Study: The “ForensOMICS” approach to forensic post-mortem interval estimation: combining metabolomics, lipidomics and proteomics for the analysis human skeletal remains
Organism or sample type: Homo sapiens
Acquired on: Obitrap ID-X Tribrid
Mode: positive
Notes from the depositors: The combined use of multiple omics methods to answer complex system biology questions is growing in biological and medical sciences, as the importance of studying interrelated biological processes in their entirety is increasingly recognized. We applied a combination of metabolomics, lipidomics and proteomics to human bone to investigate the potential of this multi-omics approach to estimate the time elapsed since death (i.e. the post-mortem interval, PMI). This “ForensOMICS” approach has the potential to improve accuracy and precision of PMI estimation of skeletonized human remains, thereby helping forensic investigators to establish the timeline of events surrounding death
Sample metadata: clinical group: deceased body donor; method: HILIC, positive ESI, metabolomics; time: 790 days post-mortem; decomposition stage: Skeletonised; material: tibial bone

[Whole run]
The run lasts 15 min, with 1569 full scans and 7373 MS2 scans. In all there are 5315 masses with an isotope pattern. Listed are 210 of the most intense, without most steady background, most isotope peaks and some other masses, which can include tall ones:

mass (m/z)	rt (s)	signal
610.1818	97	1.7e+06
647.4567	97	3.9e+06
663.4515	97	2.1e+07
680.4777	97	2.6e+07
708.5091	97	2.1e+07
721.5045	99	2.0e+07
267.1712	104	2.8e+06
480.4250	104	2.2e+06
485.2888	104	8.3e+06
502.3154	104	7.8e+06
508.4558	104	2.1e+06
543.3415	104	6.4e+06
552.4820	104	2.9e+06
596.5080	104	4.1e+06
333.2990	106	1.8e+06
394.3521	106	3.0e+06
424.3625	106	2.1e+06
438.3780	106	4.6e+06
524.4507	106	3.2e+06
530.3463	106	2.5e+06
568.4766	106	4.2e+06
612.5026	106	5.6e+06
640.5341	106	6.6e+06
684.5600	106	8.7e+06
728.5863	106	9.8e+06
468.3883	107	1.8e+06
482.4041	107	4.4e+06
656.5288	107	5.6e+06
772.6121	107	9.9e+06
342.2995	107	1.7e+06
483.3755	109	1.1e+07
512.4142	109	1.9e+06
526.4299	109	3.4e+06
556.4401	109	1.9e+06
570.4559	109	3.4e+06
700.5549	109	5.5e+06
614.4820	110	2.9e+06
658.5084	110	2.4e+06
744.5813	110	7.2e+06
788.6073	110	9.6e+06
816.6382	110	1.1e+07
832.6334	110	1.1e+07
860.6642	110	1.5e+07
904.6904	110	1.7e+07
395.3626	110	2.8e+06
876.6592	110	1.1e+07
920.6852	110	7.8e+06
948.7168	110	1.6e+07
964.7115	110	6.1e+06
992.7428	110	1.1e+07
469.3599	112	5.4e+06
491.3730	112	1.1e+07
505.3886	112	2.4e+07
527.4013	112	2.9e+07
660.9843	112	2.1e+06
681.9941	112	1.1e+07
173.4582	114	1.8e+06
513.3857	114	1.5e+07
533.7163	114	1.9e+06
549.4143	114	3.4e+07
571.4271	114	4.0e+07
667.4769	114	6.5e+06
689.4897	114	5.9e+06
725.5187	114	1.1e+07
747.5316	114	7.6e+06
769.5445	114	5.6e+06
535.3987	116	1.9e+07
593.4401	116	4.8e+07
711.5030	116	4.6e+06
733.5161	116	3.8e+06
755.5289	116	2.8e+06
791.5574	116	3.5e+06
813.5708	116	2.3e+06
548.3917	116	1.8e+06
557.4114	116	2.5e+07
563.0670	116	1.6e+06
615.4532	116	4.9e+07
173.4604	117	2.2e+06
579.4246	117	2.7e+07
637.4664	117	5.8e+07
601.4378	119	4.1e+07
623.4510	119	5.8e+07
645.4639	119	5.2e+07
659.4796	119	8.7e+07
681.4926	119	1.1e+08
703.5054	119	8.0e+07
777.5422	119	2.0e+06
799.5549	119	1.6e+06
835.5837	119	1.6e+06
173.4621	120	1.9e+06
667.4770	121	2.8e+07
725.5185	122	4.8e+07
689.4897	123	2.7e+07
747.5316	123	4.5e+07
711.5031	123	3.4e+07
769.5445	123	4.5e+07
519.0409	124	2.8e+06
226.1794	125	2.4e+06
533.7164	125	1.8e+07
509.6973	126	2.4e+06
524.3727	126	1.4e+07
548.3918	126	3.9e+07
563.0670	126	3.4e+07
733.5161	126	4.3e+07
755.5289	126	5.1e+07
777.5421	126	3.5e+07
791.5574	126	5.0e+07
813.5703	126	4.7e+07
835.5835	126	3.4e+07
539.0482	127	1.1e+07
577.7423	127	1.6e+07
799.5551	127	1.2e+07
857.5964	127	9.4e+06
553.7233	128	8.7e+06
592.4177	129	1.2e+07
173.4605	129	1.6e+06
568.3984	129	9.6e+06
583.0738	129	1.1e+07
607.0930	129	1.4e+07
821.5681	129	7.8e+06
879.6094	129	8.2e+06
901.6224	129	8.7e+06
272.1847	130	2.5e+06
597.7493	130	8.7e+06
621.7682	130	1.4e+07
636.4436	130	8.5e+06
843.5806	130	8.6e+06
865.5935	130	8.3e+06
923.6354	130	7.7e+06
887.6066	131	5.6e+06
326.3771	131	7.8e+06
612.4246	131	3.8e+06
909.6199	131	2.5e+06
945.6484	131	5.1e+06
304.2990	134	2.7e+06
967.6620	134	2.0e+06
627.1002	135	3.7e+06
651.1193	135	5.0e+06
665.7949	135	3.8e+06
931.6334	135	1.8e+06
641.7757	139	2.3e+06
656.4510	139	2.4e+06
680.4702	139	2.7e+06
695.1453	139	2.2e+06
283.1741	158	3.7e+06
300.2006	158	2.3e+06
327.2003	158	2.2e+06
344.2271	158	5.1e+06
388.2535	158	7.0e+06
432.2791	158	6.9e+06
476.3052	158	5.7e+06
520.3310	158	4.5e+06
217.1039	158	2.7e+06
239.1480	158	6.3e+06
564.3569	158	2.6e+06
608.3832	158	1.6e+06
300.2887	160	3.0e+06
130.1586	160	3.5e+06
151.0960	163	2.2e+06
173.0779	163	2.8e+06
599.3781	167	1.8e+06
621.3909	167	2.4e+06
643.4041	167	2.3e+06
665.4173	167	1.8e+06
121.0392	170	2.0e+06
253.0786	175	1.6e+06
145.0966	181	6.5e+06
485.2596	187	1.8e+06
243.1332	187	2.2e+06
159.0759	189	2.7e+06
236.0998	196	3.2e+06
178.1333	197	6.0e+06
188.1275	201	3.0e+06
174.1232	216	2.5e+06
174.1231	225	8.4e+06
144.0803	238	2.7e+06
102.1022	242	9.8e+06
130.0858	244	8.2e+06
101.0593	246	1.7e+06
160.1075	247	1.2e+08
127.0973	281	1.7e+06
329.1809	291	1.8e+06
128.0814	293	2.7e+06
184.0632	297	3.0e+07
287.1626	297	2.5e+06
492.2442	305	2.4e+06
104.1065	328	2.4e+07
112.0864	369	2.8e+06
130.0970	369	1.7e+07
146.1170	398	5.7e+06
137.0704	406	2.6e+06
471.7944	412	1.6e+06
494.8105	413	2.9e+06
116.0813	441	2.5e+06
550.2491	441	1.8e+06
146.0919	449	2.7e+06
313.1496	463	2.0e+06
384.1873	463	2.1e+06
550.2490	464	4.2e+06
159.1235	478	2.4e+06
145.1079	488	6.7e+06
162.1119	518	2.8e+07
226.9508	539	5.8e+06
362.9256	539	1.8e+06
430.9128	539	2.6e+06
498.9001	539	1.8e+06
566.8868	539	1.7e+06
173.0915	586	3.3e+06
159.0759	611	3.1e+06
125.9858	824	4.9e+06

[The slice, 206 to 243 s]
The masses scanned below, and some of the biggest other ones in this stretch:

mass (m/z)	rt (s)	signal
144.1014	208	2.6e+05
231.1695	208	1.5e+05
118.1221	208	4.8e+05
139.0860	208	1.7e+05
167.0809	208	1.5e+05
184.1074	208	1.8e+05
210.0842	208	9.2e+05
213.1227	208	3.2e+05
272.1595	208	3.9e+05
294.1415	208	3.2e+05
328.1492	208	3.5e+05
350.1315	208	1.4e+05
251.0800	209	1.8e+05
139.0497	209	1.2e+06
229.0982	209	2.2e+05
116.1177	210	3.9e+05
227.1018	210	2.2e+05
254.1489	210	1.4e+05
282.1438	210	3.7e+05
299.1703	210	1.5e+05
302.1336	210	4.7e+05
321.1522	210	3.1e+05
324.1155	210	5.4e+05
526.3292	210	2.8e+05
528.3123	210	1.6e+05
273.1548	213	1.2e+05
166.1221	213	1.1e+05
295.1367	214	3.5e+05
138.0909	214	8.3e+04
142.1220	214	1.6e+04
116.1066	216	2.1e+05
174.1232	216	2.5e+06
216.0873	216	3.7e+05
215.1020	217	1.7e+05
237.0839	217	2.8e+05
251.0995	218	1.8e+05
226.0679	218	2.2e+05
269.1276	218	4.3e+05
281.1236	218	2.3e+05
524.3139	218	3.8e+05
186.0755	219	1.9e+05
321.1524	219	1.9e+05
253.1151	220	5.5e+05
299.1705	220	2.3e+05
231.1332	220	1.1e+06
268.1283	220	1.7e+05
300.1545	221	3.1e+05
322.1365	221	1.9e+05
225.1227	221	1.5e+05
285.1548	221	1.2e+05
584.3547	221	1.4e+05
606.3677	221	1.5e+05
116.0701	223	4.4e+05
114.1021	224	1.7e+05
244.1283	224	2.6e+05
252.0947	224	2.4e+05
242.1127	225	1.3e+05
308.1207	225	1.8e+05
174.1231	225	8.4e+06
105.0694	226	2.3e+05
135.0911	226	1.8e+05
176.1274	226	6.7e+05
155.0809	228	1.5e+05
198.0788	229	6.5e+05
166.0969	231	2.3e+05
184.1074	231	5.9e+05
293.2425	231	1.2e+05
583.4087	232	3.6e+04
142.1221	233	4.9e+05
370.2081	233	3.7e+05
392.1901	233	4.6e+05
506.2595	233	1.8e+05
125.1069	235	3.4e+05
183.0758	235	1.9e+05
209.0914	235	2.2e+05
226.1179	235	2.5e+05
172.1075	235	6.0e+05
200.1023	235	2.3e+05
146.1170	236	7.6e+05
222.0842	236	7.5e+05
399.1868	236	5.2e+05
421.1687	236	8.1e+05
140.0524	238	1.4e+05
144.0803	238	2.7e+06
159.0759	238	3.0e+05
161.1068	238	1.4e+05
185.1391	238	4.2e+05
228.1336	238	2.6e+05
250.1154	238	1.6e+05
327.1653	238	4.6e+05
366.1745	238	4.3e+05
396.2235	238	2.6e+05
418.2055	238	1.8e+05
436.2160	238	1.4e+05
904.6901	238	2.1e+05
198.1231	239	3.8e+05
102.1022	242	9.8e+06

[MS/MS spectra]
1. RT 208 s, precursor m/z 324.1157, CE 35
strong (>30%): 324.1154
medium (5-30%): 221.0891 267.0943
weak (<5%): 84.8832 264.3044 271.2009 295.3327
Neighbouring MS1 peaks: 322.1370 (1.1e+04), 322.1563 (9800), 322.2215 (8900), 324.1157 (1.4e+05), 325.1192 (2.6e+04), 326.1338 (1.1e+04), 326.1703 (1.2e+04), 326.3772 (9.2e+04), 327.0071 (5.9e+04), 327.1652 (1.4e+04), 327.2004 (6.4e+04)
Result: [M+Na]+ of C12H19N3O6; a weak lead is Glypromate, NCC(=O)N1CCCC1C(=O)NC(CCC(=O)O)C(=O)O or something close to it.

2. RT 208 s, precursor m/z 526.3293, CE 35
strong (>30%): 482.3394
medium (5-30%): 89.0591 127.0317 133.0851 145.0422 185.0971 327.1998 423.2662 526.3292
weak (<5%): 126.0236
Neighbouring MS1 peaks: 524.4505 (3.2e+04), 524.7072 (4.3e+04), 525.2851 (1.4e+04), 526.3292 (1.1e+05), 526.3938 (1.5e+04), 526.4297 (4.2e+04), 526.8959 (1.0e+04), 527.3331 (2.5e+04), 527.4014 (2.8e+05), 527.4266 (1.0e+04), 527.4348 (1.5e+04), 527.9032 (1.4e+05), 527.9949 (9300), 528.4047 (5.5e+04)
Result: Precursor loses CO2 to 482.3394. No formula scored well. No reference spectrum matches.

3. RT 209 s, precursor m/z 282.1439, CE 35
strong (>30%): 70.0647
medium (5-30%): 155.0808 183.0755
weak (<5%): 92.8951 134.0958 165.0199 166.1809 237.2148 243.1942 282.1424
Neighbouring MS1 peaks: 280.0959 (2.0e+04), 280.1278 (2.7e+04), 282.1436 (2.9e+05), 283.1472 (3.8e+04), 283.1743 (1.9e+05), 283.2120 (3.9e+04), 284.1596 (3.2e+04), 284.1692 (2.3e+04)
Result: Best ion formula, uncertain: C13H20N3O4+. Confidence 0.78.
Peak formulas, by exact mass:
  70.0647: C4H8N+
  134.0958: C9H12N+
  155.0808: C7H11N2O2+
  183.0755: C8H11N2O3+
  282.1424: precursor

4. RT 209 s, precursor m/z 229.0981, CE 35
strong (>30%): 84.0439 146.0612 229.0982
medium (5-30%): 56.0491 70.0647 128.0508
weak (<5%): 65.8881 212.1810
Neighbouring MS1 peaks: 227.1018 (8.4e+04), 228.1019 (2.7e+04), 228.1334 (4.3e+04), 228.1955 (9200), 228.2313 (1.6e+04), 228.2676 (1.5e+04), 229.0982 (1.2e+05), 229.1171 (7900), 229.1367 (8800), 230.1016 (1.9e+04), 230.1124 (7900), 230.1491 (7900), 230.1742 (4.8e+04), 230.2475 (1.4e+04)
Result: No formula scored well. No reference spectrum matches.

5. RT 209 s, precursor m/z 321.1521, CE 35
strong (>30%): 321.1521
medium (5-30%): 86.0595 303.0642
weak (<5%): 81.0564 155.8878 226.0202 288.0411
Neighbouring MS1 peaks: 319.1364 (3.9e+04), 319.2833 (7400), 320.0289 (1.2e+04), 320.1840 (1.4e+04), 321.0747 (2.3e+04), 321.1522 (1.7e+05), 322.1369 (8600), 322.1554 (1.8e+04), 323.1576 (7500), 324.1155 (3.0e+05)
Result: Composition C13H22N4NaO4+; not identified further. This ion alone may not settle the call.

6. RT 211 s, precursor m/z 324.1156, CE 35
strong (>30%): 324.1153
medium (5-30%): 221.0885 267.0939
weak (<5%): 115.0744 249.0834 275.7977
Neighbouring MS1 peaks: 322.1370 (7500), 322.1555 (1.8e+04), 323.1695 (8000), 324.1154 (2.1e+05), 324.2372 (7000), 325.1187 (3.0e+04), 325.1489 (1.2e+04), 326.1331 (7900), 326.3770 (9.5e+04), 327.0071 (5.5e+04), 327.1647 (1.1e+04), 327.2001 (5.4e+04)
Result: C12H19N3NaO6+; most likely C12H19N3O6 as [M+Na]+. No structure assigned. Confidence 0.82.
Peak formulas, by exact mass:
  115.0744: C6H11O2+
  221.0885: C9H14N2NaO3+
  249.0834: C10H14N2NaO4+
  267.0939: C10H16N2NaO5+
  324.1153: precursor

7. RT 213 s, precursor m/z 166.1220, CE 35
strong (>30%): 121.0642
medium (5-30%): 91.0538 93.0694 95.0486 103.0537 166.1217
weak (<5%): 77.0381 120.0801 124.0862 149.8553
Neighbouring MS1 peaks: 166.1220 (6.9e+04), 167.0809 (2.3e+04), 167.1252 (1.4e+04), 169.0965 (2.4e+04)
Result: Composition C10H16NO+; not identified further. Confidence 1.00.
Peak formulas, by exact mass:
  91.0538: C7H7+
  93.0694: C7H9+
  95.0486: C6H7O+
  103.0537: C8H7+
  120.0801: C8H10N+
  121.0642: C8H9O+
  166.1217: precursor

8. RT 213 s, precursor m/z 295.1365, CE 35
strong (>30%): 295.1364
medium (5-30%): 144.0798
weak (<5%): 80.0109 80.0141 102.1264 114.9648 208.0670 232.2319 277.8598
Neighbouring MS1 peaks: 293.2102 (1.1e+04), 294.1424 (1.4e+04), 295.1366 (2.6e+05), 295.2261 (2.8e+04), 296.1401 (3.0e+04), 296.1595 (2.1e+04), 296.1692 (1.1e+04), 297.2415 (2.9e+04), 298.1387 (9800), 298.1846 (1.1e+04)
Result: Composition C11H20N4NaO4+; not identified further. This ion alone may not settle the call.

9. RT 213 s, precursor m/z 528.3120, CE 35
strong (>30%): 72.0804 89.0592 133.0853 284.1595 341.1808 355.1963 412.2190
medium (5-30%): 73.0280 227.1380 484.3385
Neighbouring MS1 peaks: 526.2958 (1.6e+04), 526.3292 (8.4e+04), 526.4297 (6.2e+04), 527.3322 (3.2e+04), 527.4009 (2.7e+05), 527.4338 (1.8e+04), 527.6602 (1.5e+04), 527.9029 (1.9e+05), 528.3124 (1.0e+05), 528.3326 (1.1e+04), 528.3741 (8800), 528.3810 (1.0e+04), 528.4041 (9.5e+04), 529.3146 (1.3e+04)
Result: No formula scored well. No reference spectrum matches. The spectrum may be mixed.

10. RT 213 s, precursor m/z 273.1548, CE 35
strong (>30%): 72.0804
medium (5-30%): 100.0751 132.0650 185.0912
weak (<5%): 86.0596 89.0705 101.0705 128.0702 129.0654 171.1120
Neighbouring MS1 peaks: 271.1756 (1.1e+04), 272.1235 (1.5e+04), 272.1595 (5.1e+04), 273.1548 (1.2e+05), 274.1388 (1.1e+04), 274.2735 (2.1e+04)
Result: C11H21N4O4+; most likely C11H20N4O4 as [M+H]+. No structure assigned. Confidence 0.79.
Chance of each structure for C11H20N4O4 [M+H]+:
  CC(NC(=O)C(NC=O)C(C)C)C(=O)NCC(N)=O (in silico): 0.13
  something else: 0.87
Peak formulas, by exact mass:
  72.0804: C4H10N+
  86.0596: C4H8NO+
  100.0751: C5H10NO+
  128.0702: C6H10NO2+
  132.0650: C5H10NO3+
  185.0912: C8H13N2O3+

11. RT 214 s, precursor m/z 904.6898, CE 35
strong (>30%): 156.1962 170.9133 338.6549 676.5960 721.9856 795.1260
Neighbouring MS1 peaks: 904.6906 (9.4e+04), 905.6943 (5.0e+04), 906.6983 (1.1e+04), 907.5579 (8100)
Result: Best ion formula, uncertain: C46H98NO15+. This scan alone may not settle the call. Some main peaks are unassigned, so the spectrum may be mixed.

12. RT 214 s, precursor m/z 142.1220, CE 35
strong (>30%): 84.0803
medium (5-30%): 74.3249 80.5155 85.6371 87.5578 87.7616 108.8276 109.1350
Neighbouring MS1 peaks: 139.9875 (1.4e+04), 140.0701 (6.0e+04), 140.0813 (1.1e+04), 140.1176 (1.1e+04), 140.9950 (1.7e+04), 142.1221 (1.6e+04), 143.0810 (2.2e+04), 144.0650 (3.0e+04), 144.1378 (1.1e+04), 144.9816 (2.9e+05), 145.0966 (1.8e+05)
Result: Composition C8H16NO+; not identified further. This scan alone may not settle the call. Some main peaks are unassigned, so the spectrum may be mixed.

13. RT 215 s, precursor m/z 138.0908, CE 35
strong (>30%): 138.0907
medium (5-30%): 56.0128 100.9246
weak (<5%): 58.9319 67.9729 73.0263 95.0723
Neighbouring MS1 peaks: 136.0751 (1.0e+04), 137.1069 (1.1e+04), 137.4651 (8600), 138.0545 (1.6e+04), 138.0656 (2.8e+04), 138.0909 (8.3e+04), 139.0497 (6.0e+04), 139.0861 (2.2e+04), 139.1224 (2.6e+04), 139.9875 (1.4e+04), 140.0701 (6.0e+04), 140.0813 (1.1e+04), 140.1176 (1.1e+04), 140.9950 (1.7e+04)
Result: C8H12NO+; most likely C8H11NO as [M+H]+. No structure assigned.

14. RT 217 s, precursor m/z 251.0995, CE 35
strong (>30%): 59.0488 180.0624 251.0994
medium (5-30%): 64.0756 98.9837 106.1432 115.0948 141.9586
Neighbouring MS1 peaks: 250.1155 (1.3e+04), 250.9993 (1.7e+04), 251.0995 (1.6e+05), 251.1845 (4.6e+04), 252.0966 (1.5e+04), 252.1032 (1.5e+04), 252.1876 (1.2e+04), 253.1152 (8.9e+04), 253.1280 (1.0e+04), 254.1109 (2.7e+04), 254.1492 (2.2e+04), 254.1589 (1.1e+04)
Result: C10H16N2NaO4+; most likely C10H16N2O4 as [M+Na]+. No structure assigned. This ion alone may not settle the call. Confidence 0.93.
Peak formulas, by exact mass:
  59.0488: C3H7O+
  180.0624: C7H11NNaO3+
  251.0994: precursor

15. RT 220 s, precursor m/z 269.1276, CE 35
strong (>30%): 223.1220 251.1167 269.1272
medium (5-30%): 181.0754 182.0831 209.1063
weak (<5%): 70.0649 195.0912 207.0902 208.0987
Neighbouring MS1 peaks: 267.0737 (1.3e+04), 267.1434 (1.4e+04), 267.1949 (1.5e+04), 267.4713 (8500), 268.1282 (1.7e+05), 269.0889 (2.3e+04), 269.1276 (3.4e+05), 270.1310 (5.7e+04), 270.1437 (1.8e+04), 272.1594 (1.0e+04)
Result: C16H17N2O2+; most likely C16H16N2O2 as [M+H]+. No structure assigned. Confidence 0.99.
Chance of each structure for C16H16N2O2 [M+H]+:
  O=C(O)CCCCc1nccc2c1[nH]c1ccccc12 (in silico): 0.12
  CC(CC(=O)O)Cc1nccc2c1[nH]c1ccccc12 (in silico): 0.06
  something else: 0.82
Peak formulas, by exact mass:
  70.0649: C4H8N+
  181.0754: C12H9N2+
  182.0831: C12H10N2+•
  195.0912: C13H11N2+
  209.1063: C14H13N2+
  223.1220: C15H15N2+
  251.1167: C16H15N2O+
  269.1272: precursor

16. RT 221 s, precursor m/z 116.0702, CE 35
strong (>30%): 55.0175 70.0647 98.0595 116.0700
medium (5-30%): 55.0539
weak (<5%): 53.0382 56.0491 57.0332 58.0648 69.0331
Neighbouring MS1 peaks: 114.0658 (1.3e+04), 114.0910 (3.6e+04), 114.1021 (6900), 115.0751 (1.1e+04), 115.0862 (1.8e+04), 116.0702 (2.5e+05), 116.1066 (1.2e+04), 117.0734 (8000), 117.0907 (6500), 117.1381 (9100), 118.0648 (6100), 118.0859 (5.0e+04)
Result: Composition C5H10NO2+; not identified further. Confidence 1.00.
Peak formulas, by exact mass:
  55.0175: C3H3O+
  55.0539: C4H7+
  56.0491: C3H6N+
  57.0332: C3H5O+
  70.0647: C4H8N+
  98.0595: C5H8NO+
  116.0700: precursor

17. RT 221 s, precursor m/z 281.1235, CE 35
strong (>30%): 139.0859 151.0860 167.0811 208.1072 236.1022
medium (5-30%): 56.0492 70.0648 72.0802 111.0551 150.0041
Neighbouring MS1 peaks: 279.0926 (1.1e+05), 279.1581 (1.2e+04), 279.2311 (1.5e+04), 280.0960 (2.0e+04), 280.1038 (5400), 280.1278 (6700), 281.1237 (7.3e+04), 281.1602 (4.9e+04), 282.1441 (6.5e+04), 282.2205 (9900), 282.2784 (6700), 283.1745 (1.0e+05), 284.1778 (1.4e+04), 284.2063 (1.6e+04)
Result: C12H17N4O4+; most likely C12H16N4O4 as [M+H]+. No structure assigned. Confidence 0.92. Class: Carboxylic acids and derivatives.
Chance of each structure for C12H16N4O4 [M+H]+:
  O=C1CN(C2CCC2N2CC(=O)NC(=O)C2)CC(=O)N1: 0.12
  something else: 0.88
Peak formulas, by exact mass:
  56.0492: C3H6N+
  70.0648: C4H8N+
  72.0802: C4H10N+
  111.0551: C5H7N2O+
  139.0859: C7H11N2O+
  151.0860: C8H11N2O+
  167.0811: C8H11N2O2+
  208.1072: C10H14N3O2+
  236.1022: C11H14N3O3+

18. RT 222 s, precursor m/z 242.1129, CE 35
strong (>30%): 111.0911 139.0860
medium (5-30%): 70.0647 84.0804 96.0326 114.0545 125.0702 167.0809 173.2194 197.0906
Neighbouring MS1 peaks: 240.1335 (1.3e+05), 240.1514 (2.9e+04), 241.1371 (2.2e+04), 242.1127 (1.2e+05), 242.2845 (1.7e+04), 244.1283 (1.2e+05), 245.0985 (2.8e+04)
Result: C10H16N3O4+; most likely C10H15N3O4 as [M+H]+. No structure assigned. Confidence 0.75. Class: Carboxylic acids and derivatives.
Peak formulas, by exact mass:
  70.0647: C4H8N+
  84.0804: C5H10N+
  111.0911: C6H11N2+
  114.0545: C5H8NO2+
  125.0702: C6H9N2O+
  139.0860: C7H11N2O+
  167.0809: C8H11N2O2+
  197.0906: C9H13N2O3+

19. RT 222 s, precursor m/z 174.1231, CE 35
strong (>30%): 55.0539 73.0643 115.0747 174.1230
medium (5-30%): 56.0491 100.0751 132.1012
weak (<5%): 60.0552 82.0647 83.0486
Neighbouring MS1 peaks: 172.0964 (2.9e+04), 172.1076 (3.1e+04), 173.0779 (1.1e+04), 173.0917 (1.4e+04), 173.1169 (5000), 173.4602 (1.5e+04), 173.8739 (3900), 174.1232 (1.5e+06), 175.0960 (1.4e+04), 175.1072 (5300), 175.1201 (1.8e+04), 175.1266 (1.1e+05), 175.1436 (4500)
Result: C7H16N3O2+; most likely C7H15N3O2 as [M+H]+. No structure assigned. Confidence 0.99.
Peak formulas, by exact mass:
  55.0539: C4H7+
  56.0491: C3H6N+
  73.0643: C4H9O+
  82.0647: C5H8N+
  100.0751: C5H10NO+
  115.0747: C6H11O2+
  132.1012: C6H14NO2+
  174.1230: precursor

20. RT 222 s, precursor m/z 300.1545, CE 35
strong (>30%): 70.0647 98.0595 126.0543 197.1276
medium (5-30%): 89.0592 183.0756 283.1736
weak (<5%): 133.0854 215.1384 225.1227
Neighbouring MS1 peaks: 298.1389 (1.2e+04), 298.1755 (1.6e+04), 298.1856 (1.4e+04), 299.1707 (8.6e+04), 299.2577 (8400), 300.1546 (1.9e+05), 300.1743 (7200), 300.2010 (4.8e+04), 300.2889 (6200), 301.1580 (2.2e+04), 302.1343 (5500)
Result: C13H22N3O5+; most likely C13H21N3O5 as [M+H]+. No structure assigned. Confidence 0.93. Class: Carboxylic acids and derivatives.
Chance of each structure for C13H21N3O5 [M+H]+:
  CC(C)C(NC(=O)C1CCCN1C=O)C(=O)NCC(=O)O (in silico): 0.14
  CC(C)C(NC(=O)CNC(=O)C1CCCN1C=O)C(=O)O (in silico): 0.07
  something else: 0.79
Peak formulas, by exact mass:
  70.0647: C4H8N+
  89.0592: C4H9O2+
  98.0595: C5H8NO+
  126.0543: C6H8NO2+
  133.0854: C6H13O3+
  183.0756: C8H11N2O3+
  197.1276: C10H17N2O2+
  215.1384: C10H19N2O3+
  225.1227: C11H17N2O3+

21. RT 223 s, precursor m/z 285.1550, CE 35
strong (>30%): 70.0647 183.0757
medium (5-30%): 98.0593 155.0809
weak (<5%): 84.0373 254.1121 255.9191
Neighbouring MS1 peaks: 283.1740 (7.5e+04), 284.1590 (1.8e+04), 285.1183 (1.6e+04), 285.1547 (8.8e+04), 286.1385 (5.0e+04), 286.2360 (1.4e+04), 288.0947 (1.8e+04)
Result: C12H21N4O4+; most likely C12H20N4O4 as [M+H]+. No structure assigned. Confidence 0.94. Class: Carboxylic acids and derivatives.
Peak formulas, by exact mass:
  70.0647: C4H8N+
  98.0593: C5H8NO+
  155.0809: C7H11N2O2+
  183.0757: C8H11N2O3+

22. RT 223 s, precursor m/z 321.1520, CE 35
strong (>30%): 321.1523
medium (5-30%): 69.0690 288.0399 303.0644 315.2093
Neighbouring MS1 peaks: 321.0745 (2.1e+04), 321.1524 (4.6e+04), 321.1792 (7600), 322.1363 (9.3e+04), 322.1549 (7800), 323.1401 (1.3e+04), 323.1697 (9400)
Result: Composition C13H22N4NaO4+; not identified further. This ion alone may not settle the call.

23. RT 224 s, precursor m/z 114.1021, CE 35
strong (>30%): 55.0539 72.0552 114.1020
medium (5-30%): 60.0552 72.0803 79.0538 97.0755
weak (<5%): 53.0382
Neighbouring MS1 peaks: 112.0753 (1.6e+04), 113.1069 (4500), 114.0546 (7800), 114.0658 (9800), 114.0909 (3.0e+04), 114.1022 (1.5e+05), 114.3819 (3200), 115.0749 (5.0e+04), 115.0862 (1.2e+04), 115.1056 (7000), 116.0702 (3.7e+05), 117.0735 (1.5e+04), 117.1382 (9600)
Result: C5H12N3+; most likely C5H11N3 as [M+H]+. No structure assigned. Confidence 0.99. Class: Organonitrogen compounds.
Chance of each structure for C5H11N3 [M+H]+:
  2-but-3-enylguanidine, C=CCCN=C(N)N: 0.34
  2-(cyclopropylmethyl)guanidine, NC(N)=NCC1CC1: 0.05
  something else: 0.61
Peak formulas, by exact mass:
  53.0382: C4H5+
  55.0539: C4H7+
  72.0803: C4H10N+
  97.0755: C5H9N2+
  114.1020: precursor

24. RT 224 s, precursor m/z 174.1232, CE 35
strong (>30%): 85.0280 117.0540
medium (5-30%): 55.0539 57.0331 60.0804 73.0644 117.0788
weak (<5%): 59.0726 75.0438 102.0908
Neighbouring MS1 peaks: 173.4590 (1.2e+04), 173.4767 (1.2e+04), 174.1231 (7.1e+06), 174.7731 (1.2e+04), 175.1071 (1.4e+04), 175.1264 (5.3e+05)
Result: Composition C7H16N3O2+; not identified further. This scan alone may not settle the call.

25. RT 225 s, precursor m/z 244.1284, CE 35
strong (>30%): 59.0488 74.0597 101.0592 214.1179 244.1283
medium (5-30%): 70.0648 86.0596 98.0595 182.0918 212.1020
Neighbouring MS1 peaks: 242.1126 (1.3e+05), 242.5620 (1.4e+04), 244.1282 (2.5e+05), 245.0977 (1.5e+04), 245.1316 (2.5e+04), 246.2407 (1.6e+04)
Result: C10H18N3O4+; most likely C10H17N3O4 as [M+H]+. No structure assigned. Confidence 0.75.
Peak formulas, by exact mass:
  59.0488: C3H7O+
  70.0648: C4H8N+
  74.0597: C3H8NO+
  86.0596: C4H8NO+
  98.0595: C5H8NO+
  101.0592: C5H9O2+
  182.0918: C8H12N3O2+
  212.1020: C9H14N3O3+
  214.1179: C9H16N3O3+
  244.1283: precursor

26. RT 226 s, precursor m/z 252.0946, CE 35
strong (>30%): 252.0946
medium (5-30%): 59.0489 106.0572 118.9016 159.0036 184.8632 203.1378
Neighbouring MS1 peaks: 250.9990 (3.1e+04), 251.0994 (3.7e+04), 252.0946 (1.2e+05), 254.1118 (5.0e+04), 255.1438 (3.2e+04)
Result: Composition C9H15N3NaO4+; not identified further. This ion alone may not settle the call.

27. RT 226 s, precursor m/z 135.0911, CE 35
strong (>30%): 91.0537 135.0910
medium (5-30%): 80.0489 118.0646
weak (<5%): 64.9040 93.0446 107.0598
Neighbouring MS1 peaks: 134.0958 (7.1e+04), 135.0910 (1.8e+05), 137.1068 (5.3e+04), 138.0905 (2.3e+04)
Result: C8H11N2+; most likely C8H10N2 as [M+H]+. No structure assigned. Confidence 0.97. Class: Benzene and substituted derivatives.
Chance of each structure for C8H10N2 [M+H]+:
  Benzeneethanimidamide, N=C(N)Cc1ccccc1: 0.46
  something else: 0.54
Peak formulas, by exact mass:
  80.0489: C5H6N+
  91.0537: C7H7+
  93.0446: C5H5N2+
  107.0598: C6H7N2+
  118.0646: C8H8N+
  135.0910: precursor

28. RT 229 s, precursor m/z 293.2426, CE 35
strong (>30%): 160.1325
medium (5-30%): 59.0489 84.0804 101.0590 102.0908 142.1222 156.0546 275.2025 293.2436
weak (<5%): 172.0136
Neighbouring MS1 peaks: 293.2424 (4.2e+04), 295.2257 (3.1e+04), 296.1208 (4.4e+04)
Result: [M+H]+, C14H32N2O4, CC(O)CN(CCN(CC(C)O)CC(C)O)CC(C)O, Edetol [level 2]. Belongs to Organic nitrogen compounds > Organonitrogen compounds.
Peak formulas, by exact mass:
  59.0489: C3H7O+
  84.0804: C5H10N+
  102.0908: C5H12NO+
  142.1222: C8H16NO+
  160.1325: C8H18NO2+
  293.2436: precursor

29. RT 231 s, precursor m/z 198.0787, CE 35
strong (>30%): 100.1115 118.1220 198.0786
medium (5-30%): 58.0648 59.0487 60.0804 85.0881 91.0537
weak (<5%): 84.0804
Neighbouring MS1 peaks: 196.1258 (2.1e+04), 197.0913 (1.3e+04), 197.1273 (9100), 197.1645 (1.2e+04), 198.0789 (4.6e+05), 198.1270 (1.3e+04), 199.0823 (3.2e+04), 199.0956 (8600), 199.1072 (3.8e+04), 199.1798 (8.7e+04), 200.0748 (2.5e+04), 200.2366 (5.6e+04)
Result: Best ion formula, uncertain: C6H16NO4S+. Confidence 0.83. Class: Organic sulfuric acids and derivatives.
Peak formulas, by exact mass:
  58.0648: C3H8N+
  59.0487: C3H7O+
  60.0804: C3H10N+
  100.1115: C6H14N+
  118.1220: C6H16NO+
  198.0786: precursor

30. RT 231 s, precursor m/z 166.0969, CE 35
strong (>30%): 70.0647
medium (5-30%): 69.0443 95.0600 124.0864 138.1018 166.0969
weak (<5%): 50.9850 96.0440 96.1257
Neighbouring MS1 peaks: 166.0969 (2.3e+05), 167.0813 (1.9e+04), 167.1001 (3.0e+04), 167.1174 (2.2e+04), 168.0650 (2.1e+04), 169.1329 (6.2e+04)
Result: Composition C8H12N3O+; not identified further. Confidence 0.99.
Peak formulas, by exact mass:
  69.0443: C3H5N2+
  70.0647: C4H8N+
  95.0600: C5H7N2+
  96.0440: C5H6NO+
  124.0864: C6H10N3+
  138.1018: C7H12N3+
  166.0969: precursor

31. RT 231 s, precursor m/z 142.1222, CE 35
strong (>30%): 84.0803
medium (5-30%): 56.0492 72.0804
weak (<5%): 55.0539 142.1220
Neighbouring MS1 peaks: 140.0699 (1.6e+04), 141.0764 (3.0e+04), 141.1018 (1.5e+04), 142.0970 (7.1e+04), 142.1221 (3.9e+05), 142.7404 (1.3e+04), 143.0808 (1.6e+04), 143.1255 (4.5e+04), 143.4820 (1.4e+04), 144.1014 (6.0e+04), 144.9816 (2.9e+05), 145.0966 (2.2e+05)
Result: Composition C8H16NO+; not identified further. Possibly formed in the source. Confidence 1.00.
Peak formulas, by exact mass:
  56.0492: C3H6N+
  72.0804: C4H10N+
  84.0803: C5H10N+
  142.1220: precursor

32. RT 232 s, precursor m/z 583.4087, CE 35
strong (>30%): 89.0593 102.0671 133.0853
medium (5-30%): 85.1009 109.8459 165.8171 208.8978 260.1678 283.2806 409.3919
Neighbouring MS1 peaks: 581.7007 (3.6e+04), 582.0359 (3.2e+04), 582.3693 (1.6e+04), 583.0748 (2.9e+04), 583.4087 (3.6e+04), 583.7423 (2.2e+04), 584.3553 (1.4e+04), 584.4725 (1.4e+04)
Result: No formula scored well. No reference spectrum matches. The spectrum may be mixed.

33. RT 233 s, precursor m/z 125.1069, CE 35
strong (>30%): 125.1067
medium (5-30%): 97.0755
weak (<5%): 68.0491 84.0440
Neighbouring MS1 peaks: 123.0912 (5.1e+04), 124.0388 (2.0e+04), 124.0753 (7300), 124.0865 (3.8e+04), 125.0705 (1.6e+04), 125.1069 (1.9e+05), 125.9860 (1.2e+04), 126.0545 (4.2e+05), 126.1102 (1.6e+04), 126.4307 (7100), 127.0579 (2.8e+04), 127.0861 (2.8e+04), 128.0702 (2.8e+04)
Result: Composition C7H13N2+; not identified further. Confidence 1.00.
Peak formulas, by exact mass:
  68.0491: C4H6N+
  97.0755: C5H9N2+
  125.1067: precursor

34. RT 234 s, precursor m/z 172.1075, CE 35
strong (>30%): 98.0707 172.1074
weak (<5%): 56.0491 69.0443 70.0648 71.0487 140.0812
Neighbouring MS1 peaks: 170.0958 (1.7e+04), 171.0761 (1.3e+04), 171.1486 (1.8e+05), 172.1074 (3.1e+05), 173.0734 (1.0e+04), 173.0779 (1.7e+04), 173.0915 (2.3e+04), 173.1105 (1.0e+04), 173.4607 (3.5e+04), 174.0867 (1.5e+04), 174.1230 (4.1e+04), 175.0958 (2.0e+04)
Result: C7H14N3O2+; most likely C7H13N3O2 as [M+H]+. No structure assigned. Confidence 0.97.
Peak formulas, by exact mass:
  56.0491: C3H6N+
  71.0487: C4H7O+
  98.0707: C4H8N3+
  172.1074: precursor

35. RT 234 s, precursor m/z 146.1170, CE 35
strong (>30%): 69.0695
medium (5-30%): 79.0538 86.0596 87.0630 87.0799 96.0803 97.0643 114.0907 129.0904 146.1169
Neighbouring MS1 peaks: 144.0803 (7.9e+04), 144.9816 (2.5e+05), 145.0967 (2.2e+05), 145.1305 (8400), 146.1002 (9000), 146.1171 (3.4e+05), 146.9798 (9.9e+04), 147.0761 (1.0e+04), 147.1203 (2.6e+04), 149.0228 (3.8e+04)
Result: Composition C7H16NO2+; not identified further. Confidence 1.00.
Peak formulas, by exact mass:
  69.0695: C5H9+
  79.0538: C6H7+
  86.0596: C4H8NO+
  87.0799: C5H11O+
  96.0803: C6H10N+
  97.0643: C6H9O+
  114.0907: C6H12NO+
  129.0904: C7H13O2+
  146.1169: precursor

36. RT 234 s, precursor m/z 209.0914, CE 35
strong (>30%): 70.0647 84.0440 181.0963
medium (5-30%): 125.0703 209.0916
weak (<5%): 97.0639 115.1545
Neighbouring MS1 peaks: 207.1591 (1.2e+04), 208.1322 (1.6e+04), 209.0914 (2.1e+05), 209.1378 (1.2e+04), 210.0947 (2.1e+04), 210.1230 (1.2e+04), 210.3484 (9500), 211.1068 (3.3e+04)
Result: Composition C10H13N2O3+; not identified further. Confidence 1.00. Class: Carboxylic acids and derivatives.
Peak formulas, by exact mass:
  70.0647: C4H8N+
  84.0440: C4H6NO+
  97.0639: C6H9O+
  125.0703: C6H9N2O+
  181.0963: C9H13N2O2+
  209.0916: precursor

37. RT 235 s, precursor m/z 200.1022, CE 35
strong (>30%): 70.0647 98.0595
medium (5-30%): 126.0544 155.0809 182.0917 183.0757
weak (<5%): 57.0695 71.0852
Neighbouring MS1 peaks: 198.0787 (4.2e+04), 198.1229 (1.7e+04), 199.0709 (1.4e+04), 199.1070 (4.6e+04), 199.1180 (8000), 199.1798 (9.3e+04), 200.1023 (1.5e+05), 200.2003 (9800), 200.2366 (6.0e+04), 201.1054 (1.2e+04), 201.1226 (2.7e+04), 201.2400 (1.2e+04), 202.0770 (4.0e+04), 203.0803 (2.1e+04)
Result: [M+H]+ of C8H13N3O3; a weak lead is N-(2-amino-2-oxoethyl)-1-formylpyrrolidine-2-carboxamide, NC(=O)CNC(=O)C1CCCN1C=O or something close to it. Confidence 0.59. Class: Carboxylic acids and derivatives.
Peak formulas, by exact mass:
  57.0695: C4H9+
  70.0647: C4H8N+
  98.0595: C5H8NO+
  126.0544: C6H8NO2+
  155.0809: C7H11N2O2+
  182.0917: C8H12N3O2+
  183.0757: C8H11N2O3+

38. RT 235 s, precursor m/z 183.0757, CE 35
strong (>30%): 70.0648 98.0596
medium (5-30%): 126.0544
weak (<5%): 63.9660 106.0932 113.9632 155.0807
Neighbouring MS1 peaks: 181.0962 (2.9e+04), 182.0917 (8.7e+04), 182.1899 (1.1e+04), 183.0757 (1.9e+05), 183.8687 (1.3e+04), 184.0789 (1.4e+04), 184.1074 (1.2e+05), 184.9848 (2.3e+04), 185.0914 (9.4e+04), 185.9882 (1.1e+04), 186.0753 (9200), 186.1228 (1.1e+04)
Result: Comes out with scan 37, and together they fit one molecule, C8H13N3O3, as [M+H]+ there and [M+H-NH3]+ here. So this ion is probably C8H11N2O3+.
Peak formulas, by exact mass:
  70.0648: C4H8N+
  98.0596: C5H8NO+
  126.0544: C6H8NO2+

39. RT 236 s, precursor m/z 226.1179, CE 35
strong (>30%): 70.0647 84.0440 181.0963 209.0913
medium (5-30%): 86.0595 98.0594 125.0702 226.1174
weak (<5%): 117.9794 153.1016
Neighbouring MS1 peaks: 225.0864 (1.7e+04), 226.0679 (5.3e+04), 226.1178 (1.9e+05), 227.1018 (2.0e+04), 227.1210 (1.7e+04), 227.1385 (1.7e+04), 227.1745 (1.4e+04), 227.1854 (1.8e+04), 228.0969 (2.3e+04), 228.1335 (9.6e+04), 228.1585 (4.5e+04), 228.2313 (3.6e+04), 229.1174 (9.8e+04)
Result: Composition C10H16N3O3+; not identified further. Confidence 1.00. Class: Carboxylic acids and derivatives.
Peak formulas, by exact mass:
  70.0647: C4H8N+
  84.0440: C4H6NO+
  86.0595: C4H8NO+
  98.0594: C5H8NO+
  125.0702: C6H9N2O+
  153.1016: C8H13N2O+
  181.0963: C9H13N2O2+
  209.0913: C10H13N2O3+
  226.1174: precursor

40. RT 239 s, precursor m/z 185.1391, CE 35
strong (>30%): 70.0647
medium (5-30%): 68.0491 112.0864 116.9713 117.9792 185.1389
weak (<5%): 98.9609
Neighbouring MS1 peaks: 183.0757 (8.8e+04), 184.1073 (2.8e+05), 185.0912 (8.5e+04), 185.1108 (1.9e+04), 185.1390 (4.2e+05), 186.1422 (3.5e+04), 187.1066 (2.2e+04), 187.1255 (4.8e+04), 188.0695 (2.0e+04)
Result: Composition C8H17N4O+; not identified further. Confidence 0.97.
Peak formulas, by exact mass:
  68.0491: C4H6N+
  70.0647: C4H8N+
  112.0864: C5H10N3+
  185.1389: precursor

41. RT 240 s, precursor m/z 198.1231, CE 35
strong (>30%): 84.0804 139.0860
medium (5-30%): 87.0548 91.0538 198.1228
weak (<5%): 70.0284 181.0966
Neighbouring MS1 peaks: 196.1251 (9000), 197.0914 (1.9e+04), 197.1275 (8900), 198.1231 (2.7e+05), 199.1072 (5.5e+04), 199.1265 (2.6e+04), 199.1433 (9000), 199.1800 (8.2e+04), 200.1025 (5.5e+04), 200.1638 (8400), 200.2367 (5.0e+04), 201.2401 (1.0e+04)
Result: Composition C9H16N3O2+; not identified further. Confidence 0.99.
Chance of each structure for C9H15N3O2 [M+H]+:
  3-amino-4-(3,6-dihydro-2H-pyridin-1-yl)-4-oxobutanamide, NC(=O)CC(N)C(=O)N1CC=CCC1: 0.10
  something else: 0.90
Peak formulas, by exact mass:
  84.0804: C5H10N+
  87.0548: C3H7N2O+
  91.0538: C7H7+
  139.0860: C7H11N2O+
  198.1228: precursor

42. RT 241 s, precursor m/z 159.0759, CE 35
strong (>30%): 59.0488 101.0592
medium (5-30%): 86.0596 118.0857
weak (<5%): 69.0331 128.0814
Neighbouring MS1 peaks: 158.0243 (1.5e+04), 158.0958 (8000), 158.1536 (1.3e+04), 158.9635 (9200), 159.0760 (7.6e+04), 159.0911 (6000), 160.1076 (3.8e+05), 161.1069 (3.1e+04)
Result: C6H11N2O3+; most likely C6H10N2O3 as [M+H]+. No structure assigned. Confidence 0.72.
Peak formulas, by exact mass:
  59.0488: C3H7O+
  69.0331: C4H5O+
  86.0596: C4H8NO+
  101.0592: C5H9O2+

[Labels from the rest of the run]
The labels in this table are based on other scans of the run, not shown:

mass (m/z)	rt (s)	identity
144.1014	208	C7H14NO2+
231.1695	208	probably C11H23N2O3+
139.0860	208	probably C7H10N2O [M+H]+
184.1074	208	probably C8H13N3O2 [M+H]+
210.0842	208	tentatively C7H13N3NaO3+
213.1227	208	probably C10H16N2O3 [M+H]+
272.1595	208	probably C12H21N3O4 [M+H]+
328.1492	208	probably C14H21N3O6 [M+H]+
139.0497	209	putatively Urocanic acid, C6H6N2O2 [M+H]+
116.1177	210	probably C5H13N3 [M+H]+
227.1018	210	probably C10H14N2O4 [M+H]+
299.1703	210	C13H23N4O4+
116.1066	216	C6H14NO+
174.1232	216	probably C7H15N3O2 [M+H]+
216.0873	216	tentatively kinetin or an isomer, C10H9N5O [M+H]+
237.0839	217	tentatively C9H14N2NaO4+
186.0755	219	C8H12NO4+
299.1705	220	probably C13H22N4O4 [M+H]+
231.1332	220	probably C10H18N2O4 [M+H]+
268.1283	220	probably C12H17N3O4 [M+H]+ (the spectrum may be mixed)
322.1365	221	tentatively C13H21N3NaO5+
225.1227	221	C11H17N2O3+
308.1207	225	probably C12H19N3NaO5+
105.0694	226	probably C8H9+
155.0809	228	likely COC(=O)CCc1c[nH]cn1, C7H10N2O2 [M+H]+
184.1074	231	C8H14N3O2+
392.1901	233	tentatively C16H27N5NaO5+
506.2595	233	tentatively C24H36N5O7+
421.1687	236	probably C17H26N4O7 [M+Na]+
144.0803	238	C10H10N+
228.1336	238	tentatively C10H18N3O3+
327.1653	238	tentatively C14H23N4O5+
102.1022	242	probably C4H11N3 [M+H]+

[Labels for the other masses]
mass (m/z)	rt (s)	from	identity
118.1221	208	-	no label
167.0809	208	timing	probably [M+H-NH3]+ of the molecule that gives 184.1074 (C8H13N3O2)
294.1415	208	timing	probably [M+Na]+ of the molecule that gives 272.1595 (C12H21N3O4)
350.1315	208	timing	probably [M+Na]+ of the molecule that gives 328.1492 (C14H21N3O6)
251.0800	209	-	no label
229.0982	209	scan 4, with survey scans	probably an isotope peak of 227.1018
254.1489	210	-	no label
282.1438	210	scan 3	tentatively C13H20N3O4+
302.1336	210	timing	probably [M+H]+ of the molecule that gives 324.1155 (tentatively Glypromate or an isomer)
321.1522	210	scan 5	probably C13H22N4NaO4+
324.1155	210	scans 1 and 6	tentatively Glypromate or an isomer, C12H19N3O6 [M+Na]+
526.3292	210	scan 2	no label
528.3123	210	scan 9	no label
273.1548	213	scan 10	probably C11H20N4O4 [M+H]+
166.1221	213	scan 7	C10H16NO+
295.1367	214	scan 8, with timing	probably [M+Na]+ of the molecule that gives 273.1548 (C11H20N4O4)
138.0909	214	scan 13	probably C8H11NO [M+H]+
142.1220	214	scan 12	probably C8H16NO+ (the spectrum may be mixed)
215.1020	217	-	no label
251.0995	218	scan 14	probably C10H16N2O4 [M+Na]+
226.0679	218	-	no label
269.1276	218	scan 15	probably C16H16N2O2 [M+H]+
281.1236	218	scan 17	probably C12H16N4O4 [M+H]+
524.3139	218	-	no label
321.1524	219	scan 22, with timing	probably [M+Na]+ of the molecule that gives 299.1705 (C13H22N4O4)
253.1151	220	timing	probably [M+Na]+ of the molecule that gives 231.1332 (C10H18N2O4)
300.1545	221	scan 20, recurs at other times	probably C13H21N3O5 [M+H]+ (perhaps background, or a peak's tail)
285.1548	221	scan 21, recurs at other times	probably C12H20N4O4 [M+H]+ (perhaps background, or a peak's tail)
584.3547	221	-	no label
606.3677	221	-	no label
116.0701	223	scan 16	C5H10NO2+
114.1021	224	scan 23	probably C5H11N3 [M+H]+
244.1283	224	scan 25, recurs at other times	probably C10H17N3O4 [M+H]+ (perhaps background, or a peak's tail)
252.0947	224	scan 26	probably C9H15N3NaO4+
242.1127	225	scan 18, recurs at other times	probably C10H15N3O4 [M+H]+ (perhaps background, or a peak's tail)
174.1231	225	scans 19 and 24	probably C7H15N3O2 [M+H]+
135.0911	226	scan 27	probably C8H10N2 [M+H]+
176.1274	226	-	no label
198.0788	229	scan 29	tentatively C6H16NO4S+
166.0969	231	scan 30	C8H12N3O+
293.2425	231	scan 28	putatively Edetol, C14H32N2O4 [M+H]+, usually a lab contaminant
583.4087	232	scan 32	no label
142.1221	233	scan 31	C8H16NO+
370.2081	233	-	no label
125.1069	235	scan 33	C7H13N2+
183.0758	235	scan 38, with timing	probably [M+H-NH3]+ of the molecule that gives 200.1023 (C8H13N3O3)
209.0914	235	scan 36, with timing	C10H13N2O3+, probably an in-source fragment of the molecule that gives 226.1179 (C10H16N3O3+)
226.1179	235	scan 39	C10H16N3O3+
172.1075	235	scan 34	probably C7H13N3O2 [M+H]+
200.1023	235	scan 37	tentatively N-(2-amino-2-oxoethyl)-1-formylpyrrolidine-2-carboxamide or an isomer, C8H13N3O3 [M+H]+
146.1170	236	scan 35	C7H16NO2+
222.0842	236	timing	probably [M+Na]+ of the molecule that gives 200.1023 (C8H13N3O3)
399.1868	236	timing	probably [M+H]+ of the molecule that gives 421.1687 (C17H26N4O7)
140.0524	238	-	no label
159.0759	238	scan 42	probably C6H10N2O3 [M+H]+
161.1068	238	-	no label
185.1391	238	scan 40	C8H17N4O+
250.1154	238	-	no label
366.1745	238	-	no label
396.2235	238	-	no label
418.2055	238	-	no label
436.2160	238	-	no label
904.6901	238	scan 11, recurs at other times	tentatively C46H98NO15+ (the spectrum may be mixed) (perhaps background, or a peak's tail)
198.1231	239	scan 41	C9H16N3O2+

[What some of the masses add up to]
- At 208 s, 2 masses probably come from one molecule, C12H21N3O4: 272.1595 [M+H]+ and 294.1415 [M+Na]+.
- At 208 s, 2 masses probably come from one molecule, C14H21N3O6: 328.1492 [M+H]+ and 350.1315 [M+Na]+.
- At 208 s, 2 masses probably come from one molecule, C8H13N3O2: 184.1074 [M+H]+ and 167.0809 [M+H-NH3]+.
- At 210 s, 2 masses probably come from one molecule, tentatively Glypromate or an isomer (C12H19N3O6): 324.1155 [M+Na]+ and 302.1336 [M+H]+.
- At 213 s, 2 masses probably come from one molecule, C11H20N4O4: 273.1548 [M+H]+ and 295.1367 [M+Na]+.
- At 220 s, 2 masses probably come from one molecule, C13H22N4O4: 299.1705 [M+H]+ and 321.1524 [M+Na]+.
- At 220 s, 2 masses probably come from one molecule, C10H18N2O4: 231.1332 [M+H]+ and 253.1151 [M+Na]+.
- At 235 s, 3 masses probably come from one molecule, tentatively N-(2-amino-2-oxoethyl)-1-formylpyrrolidine-2-carboxamide or an isomer (C8H13N3O3): 200.1023 [M+H]+, 222.0842 [M+Na]+ and 183.0758 [M+H-NH3]+.
- At 236 s, 2 masses probably come from one molecule, C17H26N4O7: 421.1687 [M+Na]+ and 399.1868 [M+H]+.